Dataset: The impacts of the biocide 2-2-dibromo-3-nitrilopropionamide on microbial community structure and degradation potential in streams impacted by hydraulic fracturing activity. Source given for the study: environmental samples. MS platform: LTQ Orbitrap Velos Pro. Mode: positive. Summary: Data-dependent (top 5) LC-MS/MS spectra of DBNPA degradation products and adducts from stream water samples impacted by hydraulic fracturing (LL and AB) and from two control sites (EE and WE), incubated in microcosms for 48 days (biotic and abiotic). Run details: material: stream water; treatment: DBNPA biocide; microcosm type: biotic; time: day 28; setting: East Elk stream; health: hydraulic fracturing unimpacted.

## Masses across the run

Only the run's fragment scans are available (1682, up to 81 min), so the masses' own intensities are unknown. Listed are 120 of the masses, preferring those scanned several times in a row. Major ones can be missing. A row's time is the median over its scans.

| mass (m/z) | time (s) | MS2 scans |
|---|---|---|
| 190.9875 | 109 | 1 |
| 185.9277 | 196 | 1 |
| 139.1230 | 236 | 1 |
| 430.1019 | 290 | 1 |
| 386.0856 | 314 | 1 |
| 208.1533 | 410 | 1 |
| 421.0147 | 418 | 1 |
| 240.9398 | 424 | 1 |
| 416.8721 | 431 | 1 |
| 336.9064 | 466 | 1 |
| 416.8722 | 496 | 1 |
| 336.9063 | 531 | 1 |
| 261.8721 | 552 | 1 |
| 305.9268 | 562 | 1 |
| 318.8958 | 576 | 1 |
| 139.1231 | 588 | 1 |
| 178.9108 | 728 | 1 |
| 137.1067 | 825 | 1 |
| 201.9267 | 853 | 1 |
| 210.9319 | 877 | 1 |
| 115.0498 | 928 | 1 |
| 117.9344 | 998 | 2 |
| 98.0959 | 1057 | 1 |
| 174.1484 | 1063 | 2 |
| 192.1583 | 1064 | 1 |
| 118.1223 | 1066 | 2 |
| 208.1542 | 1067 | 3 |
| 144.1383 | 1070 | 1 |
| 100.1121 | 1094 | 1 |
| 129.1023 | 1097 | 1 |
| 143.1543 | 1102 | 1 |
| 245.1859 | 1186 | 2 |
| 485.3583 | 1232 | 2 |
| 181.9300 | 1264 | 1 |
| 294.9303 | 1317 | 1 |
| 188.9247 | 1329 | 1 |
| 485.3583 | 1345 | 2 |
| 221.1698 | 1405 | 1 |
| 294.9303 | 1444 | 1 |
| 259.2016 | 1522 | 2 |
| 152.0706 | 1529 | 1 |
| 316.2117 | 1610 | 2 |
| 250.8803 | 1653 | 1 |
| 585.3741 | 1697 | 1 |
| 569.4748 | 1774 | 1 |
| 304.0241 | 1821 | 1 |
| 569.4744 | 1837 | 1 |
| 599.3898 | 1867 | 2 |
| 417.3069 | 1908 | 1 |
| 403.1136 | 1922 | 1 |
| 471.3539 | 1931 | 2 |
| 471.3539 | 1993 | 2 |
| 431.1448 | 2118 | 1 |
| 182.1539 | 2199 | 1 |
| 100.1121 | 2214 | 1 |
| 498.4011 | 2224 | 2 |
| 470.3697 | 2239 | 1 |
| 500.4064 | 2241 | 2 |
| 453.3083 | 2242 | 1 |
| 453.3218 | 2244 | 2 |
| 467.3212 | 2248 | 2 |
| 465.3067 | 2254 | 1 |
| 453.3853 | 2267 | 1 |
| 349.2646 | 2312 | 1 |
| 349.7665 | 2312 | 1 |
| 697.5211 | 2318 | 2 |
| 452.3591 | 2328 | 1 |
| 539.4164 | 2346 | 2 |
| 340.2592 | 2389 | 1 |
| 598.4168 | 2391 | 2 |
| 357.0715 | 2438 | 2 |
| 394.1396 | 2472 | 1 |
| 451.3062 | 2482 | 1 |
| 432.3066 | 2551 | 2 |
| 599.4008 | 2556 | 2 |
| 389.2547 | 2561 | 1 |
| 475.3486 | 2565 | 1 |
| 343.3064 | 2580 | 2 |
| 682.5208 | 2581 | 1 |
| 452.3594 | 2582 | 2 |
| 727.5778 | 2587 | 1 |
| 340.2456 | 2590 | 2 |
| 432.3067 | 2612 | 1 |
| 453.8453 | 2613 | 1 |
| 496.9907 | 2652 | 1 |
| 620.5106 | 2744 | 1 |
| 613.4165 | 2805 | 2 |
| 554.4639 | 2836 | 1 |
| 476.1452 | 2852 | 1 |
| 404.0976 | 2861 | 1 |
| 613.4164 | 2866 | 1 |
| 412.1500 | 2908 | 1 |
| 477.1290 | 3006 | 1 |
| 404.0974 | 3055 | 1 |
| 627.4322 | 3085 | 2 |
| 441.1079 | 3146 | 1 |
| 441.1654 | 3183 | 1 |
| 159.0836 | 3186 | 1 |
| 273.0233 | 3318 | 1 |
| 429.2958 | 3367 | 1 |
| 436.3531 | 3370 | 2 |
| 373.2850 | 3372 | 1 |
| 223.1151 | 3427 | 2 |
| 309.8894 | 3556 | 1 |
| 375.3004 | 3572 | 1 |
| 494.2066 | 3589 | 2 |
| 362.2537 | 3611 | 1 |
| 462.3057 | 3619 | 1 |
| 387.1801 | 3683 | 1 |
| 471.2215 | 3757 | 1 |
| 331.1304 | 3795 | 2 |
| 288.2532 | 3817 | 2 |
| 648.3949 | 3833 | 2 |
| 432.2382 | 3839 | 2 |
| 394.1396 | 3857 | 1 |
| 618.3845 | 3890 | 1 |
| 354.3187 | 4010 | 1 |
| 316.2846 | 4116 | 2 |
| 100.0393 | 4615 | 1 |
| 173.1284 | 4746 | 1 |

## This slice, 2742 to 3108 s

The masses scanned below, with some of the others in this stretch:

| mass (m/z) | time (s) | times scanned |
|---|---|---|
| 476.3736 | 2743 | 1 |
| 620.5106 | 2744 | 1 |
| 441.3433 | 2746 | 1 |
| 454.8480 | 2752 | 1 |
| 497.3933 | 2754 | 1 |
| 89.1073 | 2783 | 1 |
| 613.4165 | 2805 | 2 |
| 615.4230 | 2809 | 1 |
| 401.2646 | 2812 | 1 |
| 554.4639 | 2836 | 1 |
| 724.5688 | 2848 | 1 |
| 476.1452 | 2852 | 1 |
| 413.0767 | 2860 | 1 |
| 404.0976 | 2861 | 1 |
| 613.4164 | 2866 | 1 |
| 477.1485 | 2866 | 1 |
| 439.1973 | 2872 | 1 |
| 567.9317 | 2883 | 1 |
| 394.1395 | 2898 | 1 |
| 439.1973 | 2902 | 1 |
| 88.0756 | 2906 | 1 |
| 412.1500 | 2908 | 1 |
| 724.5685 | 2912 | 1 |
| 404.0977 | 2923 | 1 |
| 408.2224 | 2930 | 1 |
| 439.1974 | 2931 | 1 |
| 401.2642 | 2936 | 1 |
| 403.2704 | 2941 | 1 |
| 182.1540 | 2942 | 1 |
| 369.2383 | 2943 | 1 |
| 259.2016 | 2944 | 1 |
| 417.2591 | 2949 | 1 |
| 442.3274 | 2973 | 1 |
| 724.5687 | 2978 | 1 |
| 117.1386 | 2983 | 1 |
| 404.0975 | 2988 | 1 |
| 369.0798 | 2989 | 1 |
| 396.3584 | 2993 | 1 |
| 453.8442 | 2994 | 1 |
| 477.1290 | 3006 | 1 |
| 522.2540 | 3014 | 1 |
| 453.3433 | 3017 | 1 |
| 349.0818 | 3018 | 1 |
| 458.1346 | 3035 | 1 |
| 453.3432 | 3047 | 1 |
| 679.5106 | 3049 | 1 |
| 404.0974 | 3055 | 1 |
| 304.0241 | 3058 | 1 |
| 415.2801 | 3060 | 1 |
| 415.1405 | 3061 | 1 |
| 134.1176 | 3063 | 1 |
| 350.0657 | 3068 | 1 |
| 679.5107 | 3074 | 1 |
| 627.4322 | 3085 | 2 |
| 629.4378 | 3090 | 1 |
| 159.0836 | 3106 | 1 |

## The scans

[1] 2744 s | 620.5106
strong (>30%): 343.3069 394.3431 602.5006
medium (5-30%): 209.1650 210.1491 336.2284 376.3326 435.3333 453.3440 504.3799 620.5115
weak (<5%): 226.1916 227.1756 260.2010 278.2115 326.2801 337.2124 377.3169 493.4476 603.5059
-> Ion formula probably C35H66N5O4+.
Peaks: m/z 209.1650 C12H21N2O+ | m/z 210.1491 C12H20NO2+ | m/z 278.2115 C17H28NO2+ | m/z 336.2284 C18H30N3O3+ | m/z 343.3069 C18H39N4O2+ | m/z 376.3326 C23H42N3O+ | m/z 377.3169 C23H41N2O2+ | m/z 394.3431 C23H44N3O2+ | m/z 435.3333 C24H43N4O3+ loss of C11H23NO | m/z 453.3440 C24H45N4O4+ loss of C11H21N | m/z 504.3799 C29H50N3O4+ loss of C6H16N2 | m/z 602.5006 C35H64N5O3+ loss of H2O | m/z 620.5115 precursor

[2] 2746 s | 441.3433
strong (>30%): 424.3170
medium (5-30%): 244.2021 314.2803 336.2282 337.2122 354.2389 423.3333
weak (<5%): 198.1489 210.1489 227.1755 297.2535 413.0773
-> Likely formula C23H44N4O4 ([M+H]+, ion C23H45N4O4+).
Peaks: m/z 198.1489 C11H20NO2+ | m/z 244.2021 C12H26N3O2+ loss of C11H19NO2 | m/z 297.2535 C17H33N2O2+ loss of C6H12N2O2 | m/z 314.2803 C17H36N3O2+ loss of C6H9NO2 | m/z 354.2389 C18H32N3O4+ loss of C5H13N | m/z 423.3333 C23H43N4O3+ loss of H2O | m/z 424.3170 C23H42N3O4+ loss of NH3

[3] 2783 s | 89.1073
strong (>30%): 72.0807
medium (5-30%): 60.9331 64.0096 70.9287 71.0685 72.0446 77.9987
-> Tentatively Putrescine, NCCCCN (C4H12N2, [M+H]+). The call may need more than this one scan.
Peaks: m/z 72.0807 C4H10N+ loss of NH3
Chance of each structure for C4H12N2 [M+H]+: Putrescine, NCCCCN, p=64% | none of these, p=36%

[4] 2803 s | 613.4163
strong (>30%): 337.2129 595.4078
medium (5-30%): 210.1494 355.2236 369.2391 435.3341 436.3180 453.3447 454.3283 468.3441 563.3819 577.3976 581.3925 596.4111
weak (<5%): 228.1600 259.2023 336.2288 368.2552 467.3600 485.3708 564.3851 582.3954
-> Likely formula C31H56N4O8 ([M+H]+, ion C31H57N4O8+). Likely class: Fatty Acyls.
Peaks: m/z 210.1494 C12H20NO2+ | m/z 259.2023 C13H27N2O3+ | m/z 336.2288 C18H30N3O3+ | m/z 337.2129 C18H29N2O4+ | m/z 355.2236 C18H31N2O5+ | m/z 369.2391 C19H33N2O5+ | m/z 436.3180 C24H42N3O4+ loss of C7H15NO4 | m/z 454.3283 C24H44N3O5+ loss of C7H13NO3 | m/z 563.3819 C30H51N4O6+ | m/z 577.3976 C31H53N4O6+ loss of 2 H2O | m/z 581.3925 C30H53N4O7+ loss of CH4O | m/z 595.4078 C31H55N4O7+ loss of H2O
Chance of each structure for C31H56N4O8 [M+H]+: COC(=O)CCCCC(=O)NCCCCCCNC(=O)CCCCC(=O)NCCCCCCNC(=O)CCCCC(=O)O (in silico), p=16% | none of these, p=84%

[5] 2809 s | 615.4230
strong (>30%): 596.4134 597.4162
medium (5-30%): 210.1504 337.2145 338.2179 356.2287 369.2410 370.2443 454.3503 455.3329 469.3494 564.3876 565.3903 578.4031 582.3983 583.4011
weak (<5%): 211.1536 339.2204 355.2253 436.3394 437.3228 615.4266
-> Likely formula C31H56N4O8 ([M+H]+, ion C31H57N4O8+). What was isolated is the M+2 isotope of that ion.

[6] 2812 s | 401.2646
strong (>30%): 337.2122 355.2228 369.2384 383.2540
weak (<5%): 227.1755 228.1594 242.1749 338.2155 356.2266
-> Tentatively COC(=O)CCCCC(=O)NCCCCCCNC(=O)CCCCC(=O)OC or a related isomer (C20H36N2O6, [M+H]+). Likely class: Fatty Acyls.
Peaks: m/z 337.2122 C18H29N2O4+ | m/z 355.2228 C18H31N2O5+ loss of C2H6O | m/z 369.2384 C19H33N2O5+ loss of CH4O | m/z 383.2540 C20H35N2O5+ loss of H2O
Chance of each structure for C20H36N2O6 [M+H]+: COC(=O)CCCCC(=O)NCCCCCCNC(=O)CCCCC(=O)OC, p=25% | none of these, p=75%

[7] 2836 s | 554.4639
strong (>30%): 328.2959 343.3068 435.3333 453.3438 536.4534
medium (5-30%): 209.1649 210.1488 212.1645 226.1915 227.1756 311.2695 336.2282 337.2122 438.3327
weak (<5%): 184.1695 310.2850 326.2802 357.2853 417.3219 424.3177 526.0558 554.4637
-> Neutral losses: H2O to 536.4534. Formula: undetermined. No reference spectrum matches.

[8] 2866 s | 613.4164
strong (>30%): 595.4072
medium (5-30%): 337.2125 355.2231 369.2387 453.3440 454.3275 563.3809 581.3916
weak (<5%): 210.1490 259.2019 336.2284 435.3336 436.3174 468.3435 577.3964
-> Likely formula C31H56N4O8 ([M+H]+, ion C31H57N4O8+). Likely class: Fatty Acyls.
Peaks: m/z 210.1490 C12H20NO2+ | m/z 337.2125 C18H29N2O4+ | m/z 355.2231 C18H31N2O5+ | m/z 369.2387 C19H33N2O5+ | m/z 454.3275 C24H44N3O5+ loss of C7H13NO3 | m/z 468.3435 C25H46N3O5+ loss of C6H11NO3 | m/z 563.3809 C30H51N4O6+ | m/z 577.3964 C31H53N4O6+ loss of 2 H2O | m/z 581.3916 C30H53N4O7+ loss of CH4O | m/z 595.4072 C31H55N4O7+ loss of H2O
Chance of each structure for C31H56N4O8 [M+H]+: COC(=O)CCCCC(=O)NCCCCCCNC(=O)CCCCC(=O)NCCCCCCNC(=O)CCCCC(=O)O (in silico), p=16% | none of these, p=84%

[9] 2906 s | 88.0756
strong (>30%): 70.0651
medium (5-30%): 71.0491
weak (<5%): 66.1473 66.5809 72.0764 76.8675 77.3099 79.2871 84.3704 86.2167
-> Likely formula C4H9NO ([M+H]+, ion C4H10NO+).
Peaks: m/z 70.0651 C4H8N+ loss of H2O | m/z 71.0491 C4H7O+ loss of NH3
Chance of each structure for C4H9NO [M+H]+: 2-methylazetidin-2-ol, CC1(O)CCN1, p=18% | 3-amino-2-methylprop-2-en-1-ol, CC(=CN)CO, p=14% | 3-aminobut-3-en-2-ol, C=C(N)C(C)O, p=12% | 2-(1-Aziridinyl)ethanol, OCCN1CC1, p=5% | none of these, p=51%

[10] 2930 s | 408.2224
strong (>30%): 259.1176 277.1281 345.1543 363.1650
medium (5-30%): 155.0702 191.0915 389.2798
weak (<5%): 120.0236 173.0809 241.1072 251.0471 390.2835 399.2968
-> Likely formula C18H30O9 ([M+NH4]+, ion C18H34NO9+). Likely class: Carboxylic acids and derivatives.
Peaks: m/z 155.0702 C8H11O3+ | m/z 173.0809 C8H13O4+ | m/z 191.0915 C8H15O5+ | m/z 259.1176 C12H19O6+ loss of C6H15NO3 | m/z 277.1281 C12H21O7+ loss of C6H13NO2 | m/z 345.1543 C16H25O8+ | m/z 363.1650 C16H27O9+ loss of C2H7N
Chance of each structure for C18H30O9 [M+NH4]+: CCOC(=O)CC(C)OC(=O)CC(C)OC(=O)CC(C)OC(=O)CC(C)O (in silico), p=18% | none of these, p=82%

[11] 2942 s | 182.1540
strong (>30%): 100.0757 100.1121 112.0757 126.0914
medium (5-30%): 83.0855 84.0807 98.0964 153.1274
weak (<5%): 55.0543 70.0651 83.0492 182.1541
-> Likely formula C11H19NO ([M+H]+, ion C11H20NO+).
Peaks: m/z 83.0855 C6H11+ loss of C5H9NO | m/z 84.0807 C5H10N+ loss of C6H10O | m/z 98.0964 C6H12N+ loss of C5H8O | m/z 100.0757 C5H10NO+ loss of C6H10 | m/z 100.1121 C6H14N+ loss of C5H6O | m/z 112.0757 C6H10NO+ loss of C5H10 | m/z 126.0914 C7H12NO+ loss of C4H8 | m/z 153.1274 C10H17O+ loss of CH3N | m/z 182.1541 precursor

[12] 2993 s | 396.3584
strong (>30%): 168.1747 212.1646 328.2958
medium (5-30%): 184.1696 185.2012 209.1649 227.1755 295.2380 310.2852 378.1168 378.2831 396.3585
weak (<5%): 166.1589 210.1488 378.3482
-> Ion formula probably C23H46N3O2+.
Peaks: m/z 168.1747 C11H22N+ | m/z 184.1696 C11H22NO+ | m/z 185.2012 C11H25N2+ | m/z 209.1649 C12H21N2O+ loss of C11H25NO | m/z 212.1646 C12H22NO2+ loss of C11H24N2 | m/z 227.1755 C12H23N2O2+ loss of C11H23N | m/z 295.2380 C17H31N2O2+ loss of C6H15N | m/z 310.2852 C18H36N3O+ loss of C5H10O | m/z 328.2958 C18H38N3O2+ loss of C5H8 | m/z 396.3585 precursor

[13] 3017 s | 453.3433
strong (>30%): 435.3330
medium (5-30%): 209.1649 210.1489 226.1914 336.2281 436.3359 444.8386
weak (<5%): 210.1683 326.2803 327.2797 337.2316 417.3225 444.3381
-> Tentatively O=C1CCCCC(=O)NCCCCCCNC(=O)CCCCC(=O)NCCCCCCN1 (C24H44N4O4, [M+H]+). Likely class: Lactams.
Peaks: m/z 209.1649 C12H21N2O+ | m/z 210.1489 C12H20NO2+ | m/z 226.1914 C12H24N3O+ | m/z 336.2281 C18H30N3O3+ loss of C6H15NO | m/z 417.3225 C24H41N4O2+ loss of 2 H2O | m/z 435.3330 C24H43N4O3+ loss of H2O
Chance of each structure for C24H44N4O4 [M+H]+: O=C1CCCCC(=O)NCCCCCCNC(=O)CCCCC(=O)NCCCCCCN1, p=65% | O=C1CCCCCNC(=O)CCCCCNC(=O)CCCCCNC(=O)CCCCCN1, p=8% | none of these, p=27%

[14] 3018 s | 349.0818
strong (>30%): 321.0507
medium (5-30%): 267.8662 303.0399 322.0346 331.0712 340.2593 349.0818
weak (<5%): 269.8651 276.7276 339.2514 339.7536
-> Neutral losses: H2O to 331.0712, C2H4 to 321.0507, C2H6O to 303.0399. Candidate ion formulas, none certain: C19H13N2O5+, score 0.65. Top candidate: [M+H]+ of C19H12N2O5. If C19H13N2O5+: peaks explained: 331.0712 C19H11N2O4+, 321.0507 C17H9N2O5+. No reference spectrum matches.

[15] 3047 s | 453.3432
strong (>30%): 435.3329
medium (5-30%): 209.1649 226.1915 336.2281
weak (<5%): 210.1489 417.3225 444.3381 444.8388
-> Tentatively O=C1CCCCC(=O)NCCCCCCNC(=O)CCCCC(=O)NCCCCCCN1 (C24H44N4O4, [M+H]+). Likely class: Lactams.
Peaks: m/z 209.1649 C12H21N2O+ | m/z 226.1915 C12H24N3O+ | m/z 336.2281 C18H30N3O3+ loss of C6H15NO | m/z 435.3329 C24H43N4O3+ loss of H2O
Chance of each structure for C24H44N4O4 [M+H]+: O=C1CCCCC(=O)NCCCCCCNC(=O)CCCCC(=O)NCCCCCCN1, p=64% | O=C1CCCCCNC(=O)CCCCCNC(=O)CCCCCNC(=O)CCCCCN1, p=8% | none of these, p=28%

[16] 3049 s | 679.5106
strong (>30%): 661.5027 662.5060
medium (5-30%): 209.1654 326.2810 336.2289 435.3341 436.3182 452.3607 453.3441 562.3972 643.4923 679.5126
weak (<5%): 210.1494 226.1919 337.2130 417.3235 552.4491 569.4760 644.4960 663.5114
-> Tentatively O=C1CCCCC(=O)NCCCCCCNC(=O)CCCCC(=O)NCCCCCCNC(=O)CCCCC(=O)NCCCCCCN1 (C36H66N6O6, [M+H]+).
Peaks: m/z 209.1654 C12H21N2O+ | m/z 326.2810 C18H36N3O2+ | m/z 336.2289 C18H30N3O3+ | m/z 435.3341 C24H43N4O3+ | m/z 436.3182 C24H42N3O4+ | m/z 452.3607 C24H46N5O3+ | m/z 453.3441 C24H45N4O4+ | m/z 562.3972 C30H52N5O5+ loss of C6H15NO | m/z 643.4923 C36H63N6O4+ loss of 2 H2O | m/z 661.5027 C36H65N6O5+ loss of H2O | m/z 679.5126 precursor
Chance of each structure for C36H66N6O6 [M+H]+: O=C1CCCCC(=O)NCCCCCCNC(=O)CCCCC(=O)NCCCCCCNC(=O)CCCCC(=O)NCCCCCCN1, p=63% | none of these, p=37%

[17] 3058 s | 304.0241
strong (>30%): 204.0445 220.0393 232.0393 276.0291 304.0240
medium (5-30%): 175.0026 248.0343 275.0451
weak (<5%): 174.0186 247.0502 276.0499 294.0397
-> Reads as metal adduct ion.

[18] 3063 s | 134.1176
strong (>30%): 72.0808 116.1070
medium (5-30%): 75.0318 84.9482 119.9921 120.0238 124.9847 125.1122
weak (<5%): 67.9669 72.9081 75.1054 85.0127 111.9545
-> Ion formula probably C6H16NO2+. The call may need more than this one scan.
Peaks: m/z 72.0808 C4H10N+ loss of C2H6O2 | m/z 116.1070 C6H14NO+ loss of H2O

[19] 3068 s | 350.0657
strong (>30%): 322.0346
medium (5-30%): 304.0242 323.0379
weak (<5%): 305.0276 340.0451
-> Ion formula probably C19H12NO6+. May be an in-source fragment.

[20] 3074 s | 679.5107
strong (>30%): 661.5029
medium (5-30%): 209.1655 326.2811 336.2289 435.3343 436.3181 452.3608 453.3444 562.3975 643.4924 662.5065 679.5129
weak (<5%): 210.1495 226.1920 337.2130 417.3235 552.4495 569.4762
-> Tentatively O=C1CCCCC(=O)NCCCCCCNC(=O)CCCCC(=O)NCCCCCCNC(=O)CCCCC(=O)NCCCCCCN1 (C36H66N6O6, [M+H]+).
Peaks: m/z 209.1655 C12H21N2O+ | m/z 326.2811 C18H36N3O2+ | m/z 336.2289 C18H30N3O3+ | m/z 435.3343 C24H43N4O3+ | m/z 436.3181 C24H42N3O4+ | m/z 452.3608 C24H46N5O3+ | m/z 453.3444 C24H45N4O4+ | m/z 562.3975 C30H52N5O5+ loss of C6H15NO | m/z 643.4924 C36H63N6O4+ loss of 2 H2O | m/z 661.5029 C36H65N6O5+ loss of H2O | m/z 679.5129 precursor
Chance of each structure for C36H66N6O6 [M+H]+: O=C1CCCCC(=O)NCCCCCCNC(=O)CCCCC(=O)NCCCCCCNC(=O)CCCCC(=O)NCCCCCCN1, p=63% | none of these, p=37%

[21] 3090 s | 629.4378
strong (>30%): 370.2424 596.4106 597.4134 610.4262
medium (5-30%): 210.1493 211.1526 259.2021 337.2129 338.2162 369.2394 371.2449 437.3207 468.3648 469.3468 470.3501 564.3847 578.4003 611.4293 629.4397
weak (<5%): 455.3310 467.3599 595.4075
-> Ion formula probably C32H59N4O8+. What was isolated is the M+2 isotope of that ion.

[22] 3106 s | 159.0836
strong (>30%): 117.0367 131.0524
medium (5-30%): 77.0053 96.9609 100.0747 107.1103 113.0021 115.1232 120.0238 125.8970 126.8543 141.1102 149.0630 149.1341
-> Ion formula probably C8H15OS+. The call may need more than this one scan.
Peaks: m/z 77.0053 C2H5OS+ loss of C6H10 | m/z 117.0367 C5H9OS+ loss of C3H6 | m/z 131.0524 C6H11OS+ loss of C2H4

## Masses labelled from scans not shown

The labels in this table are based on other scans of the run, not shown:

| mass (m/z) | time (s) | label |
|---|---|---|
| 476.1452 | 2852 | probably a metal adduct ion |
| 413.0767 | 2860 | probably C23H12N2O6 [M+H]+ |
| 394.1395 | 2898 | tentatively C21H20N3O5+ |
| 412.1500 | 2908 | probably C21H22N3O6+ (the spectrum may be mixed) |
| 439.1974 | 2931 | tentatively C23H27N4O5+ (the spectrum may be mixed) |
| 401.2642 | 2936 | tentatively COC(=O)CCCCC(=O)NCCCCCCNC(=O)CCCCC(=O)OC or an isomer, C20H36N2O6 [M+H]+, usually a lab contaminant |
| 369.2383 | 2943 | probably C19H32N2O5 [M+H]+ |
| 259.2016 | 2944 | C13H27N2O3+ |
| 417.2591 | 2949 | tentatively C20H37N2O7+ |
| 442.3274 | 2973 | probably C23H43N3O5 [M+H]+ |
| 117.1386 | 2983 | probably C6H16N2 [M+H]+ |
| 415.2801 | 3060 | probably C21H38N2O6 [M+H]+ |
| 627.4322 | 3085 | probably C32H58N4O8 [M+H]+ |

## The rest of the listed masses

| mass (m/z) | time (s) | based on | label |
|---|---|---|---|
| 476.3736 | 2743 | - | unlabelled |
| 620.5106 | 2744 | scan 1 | tentatively C35H66N5O4+ |
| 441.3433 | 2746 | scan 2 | probably C23H44N4O4 [M+H]+ |
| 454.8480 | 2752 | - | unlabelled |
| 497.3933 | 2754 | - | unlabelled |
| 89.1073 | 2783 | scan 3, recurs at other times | tentatively Putrescine, C4H12N2 [M+H]+ (perhaps background, or a peak's tail) |
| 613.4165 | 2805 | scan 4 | probably C31H56N4O8 [M+H]+ |
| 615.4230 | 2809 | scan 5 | perhaps an isotope peak of C31H57N4O8+ |
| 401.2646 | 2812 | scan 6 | tentatively COC(=O)CCCCC(=O)NCCCCCCNC(=O)CCCCC(=O)OC or an isomer, C20H36N2O6 [M+H]+, usually a lab contaminant |
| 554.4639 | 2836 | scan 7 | unlabelled |
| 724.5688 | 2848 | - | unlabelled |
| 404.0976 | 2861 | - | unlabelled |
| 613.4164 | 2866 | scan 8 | probably C31H56N4O8 [M+H]+ |
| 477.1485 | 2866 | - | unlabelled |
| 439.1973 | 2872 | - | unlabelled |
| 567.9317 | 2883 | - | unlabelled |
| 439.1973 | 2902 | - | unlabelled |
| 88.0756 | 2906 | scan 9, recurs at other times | probably C4H9NO [M+H]+ (perhaps background, or a peak's tail) |
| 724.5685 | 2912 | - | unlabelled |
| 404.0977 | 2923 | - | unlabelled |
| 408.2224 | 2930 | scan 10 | probably C18H30O9 [M+NH4]+ |
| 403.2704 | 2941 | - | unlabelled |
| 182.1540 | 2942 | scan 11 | probably C11H19NO [M+H]+ |
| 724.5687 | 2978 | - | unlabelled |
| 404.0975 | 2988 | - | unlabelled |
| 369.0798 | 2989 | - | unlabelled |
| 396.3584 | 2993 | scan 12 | tentatively C23H46N3O2+ |
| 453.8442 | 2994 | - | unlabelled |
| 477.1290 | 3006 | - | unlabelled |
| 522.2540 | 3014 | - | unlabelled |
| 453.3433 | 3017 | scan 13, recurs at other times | tentatively O=C1CCCCC(=O)NCCCCCCNC(=O)CCCCC(=O)NCCCCCCN1, C24H44N4O4 [M+H]+, usually a lab contaminant (perhaps background, or a peak's tail) |
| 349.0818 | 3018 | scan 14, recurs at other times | unlabelled (perhaps background, or a peak's tail) |
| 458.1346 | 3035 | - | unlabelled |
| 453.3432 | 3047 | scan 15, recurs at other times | tentatively O=C1CCCCC(=O)NCCCCCCNC(=O)CCCCC(=O)NCCCCCCN1, C24H44N4O4 [M+H]+, usually a lab contaminant (perhaps background, or a peak's tail) |
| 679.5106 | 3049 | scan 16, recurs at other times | tentatively O=C1CCCCC(=O)NCCCCCCNC(=O)CCCCC(=O)NCCCCCCNC(=O)CCCCC(=O)NCCCCCCN1, C36H66N6O6 [M+H]+, usually a lab contaminant (perhaps background, or a peak's tail) |
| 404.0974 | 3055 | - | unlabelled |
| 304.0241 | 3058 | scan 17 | probably a metal adduct ion |
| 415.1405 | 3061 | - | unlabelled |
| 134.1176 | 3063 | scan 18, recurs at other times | tentatively C6H16NO2+ (perhaps background, or a peak's tail) |
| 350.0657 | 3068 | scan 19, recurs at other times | tentatively C19H12NO6+ (perhaps background, or a peak's tail) |
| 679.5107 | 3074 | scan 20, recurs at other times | tentatively O=C1CCCCC(=O)NCCCCCCNC(=O)CCCCC(=O)NCCCCCCNC(=O)CCCCC(=O)NCCCCCCN1, C36H66N6O6 [M+H]+, usually a lab contaminant (perhaps background, or a peak's tail) |
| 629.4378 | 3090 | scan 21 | perhaps an isotope peak of C32H59N4O8+ |
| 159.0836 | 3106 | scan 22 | tentatively C8H15OS+ |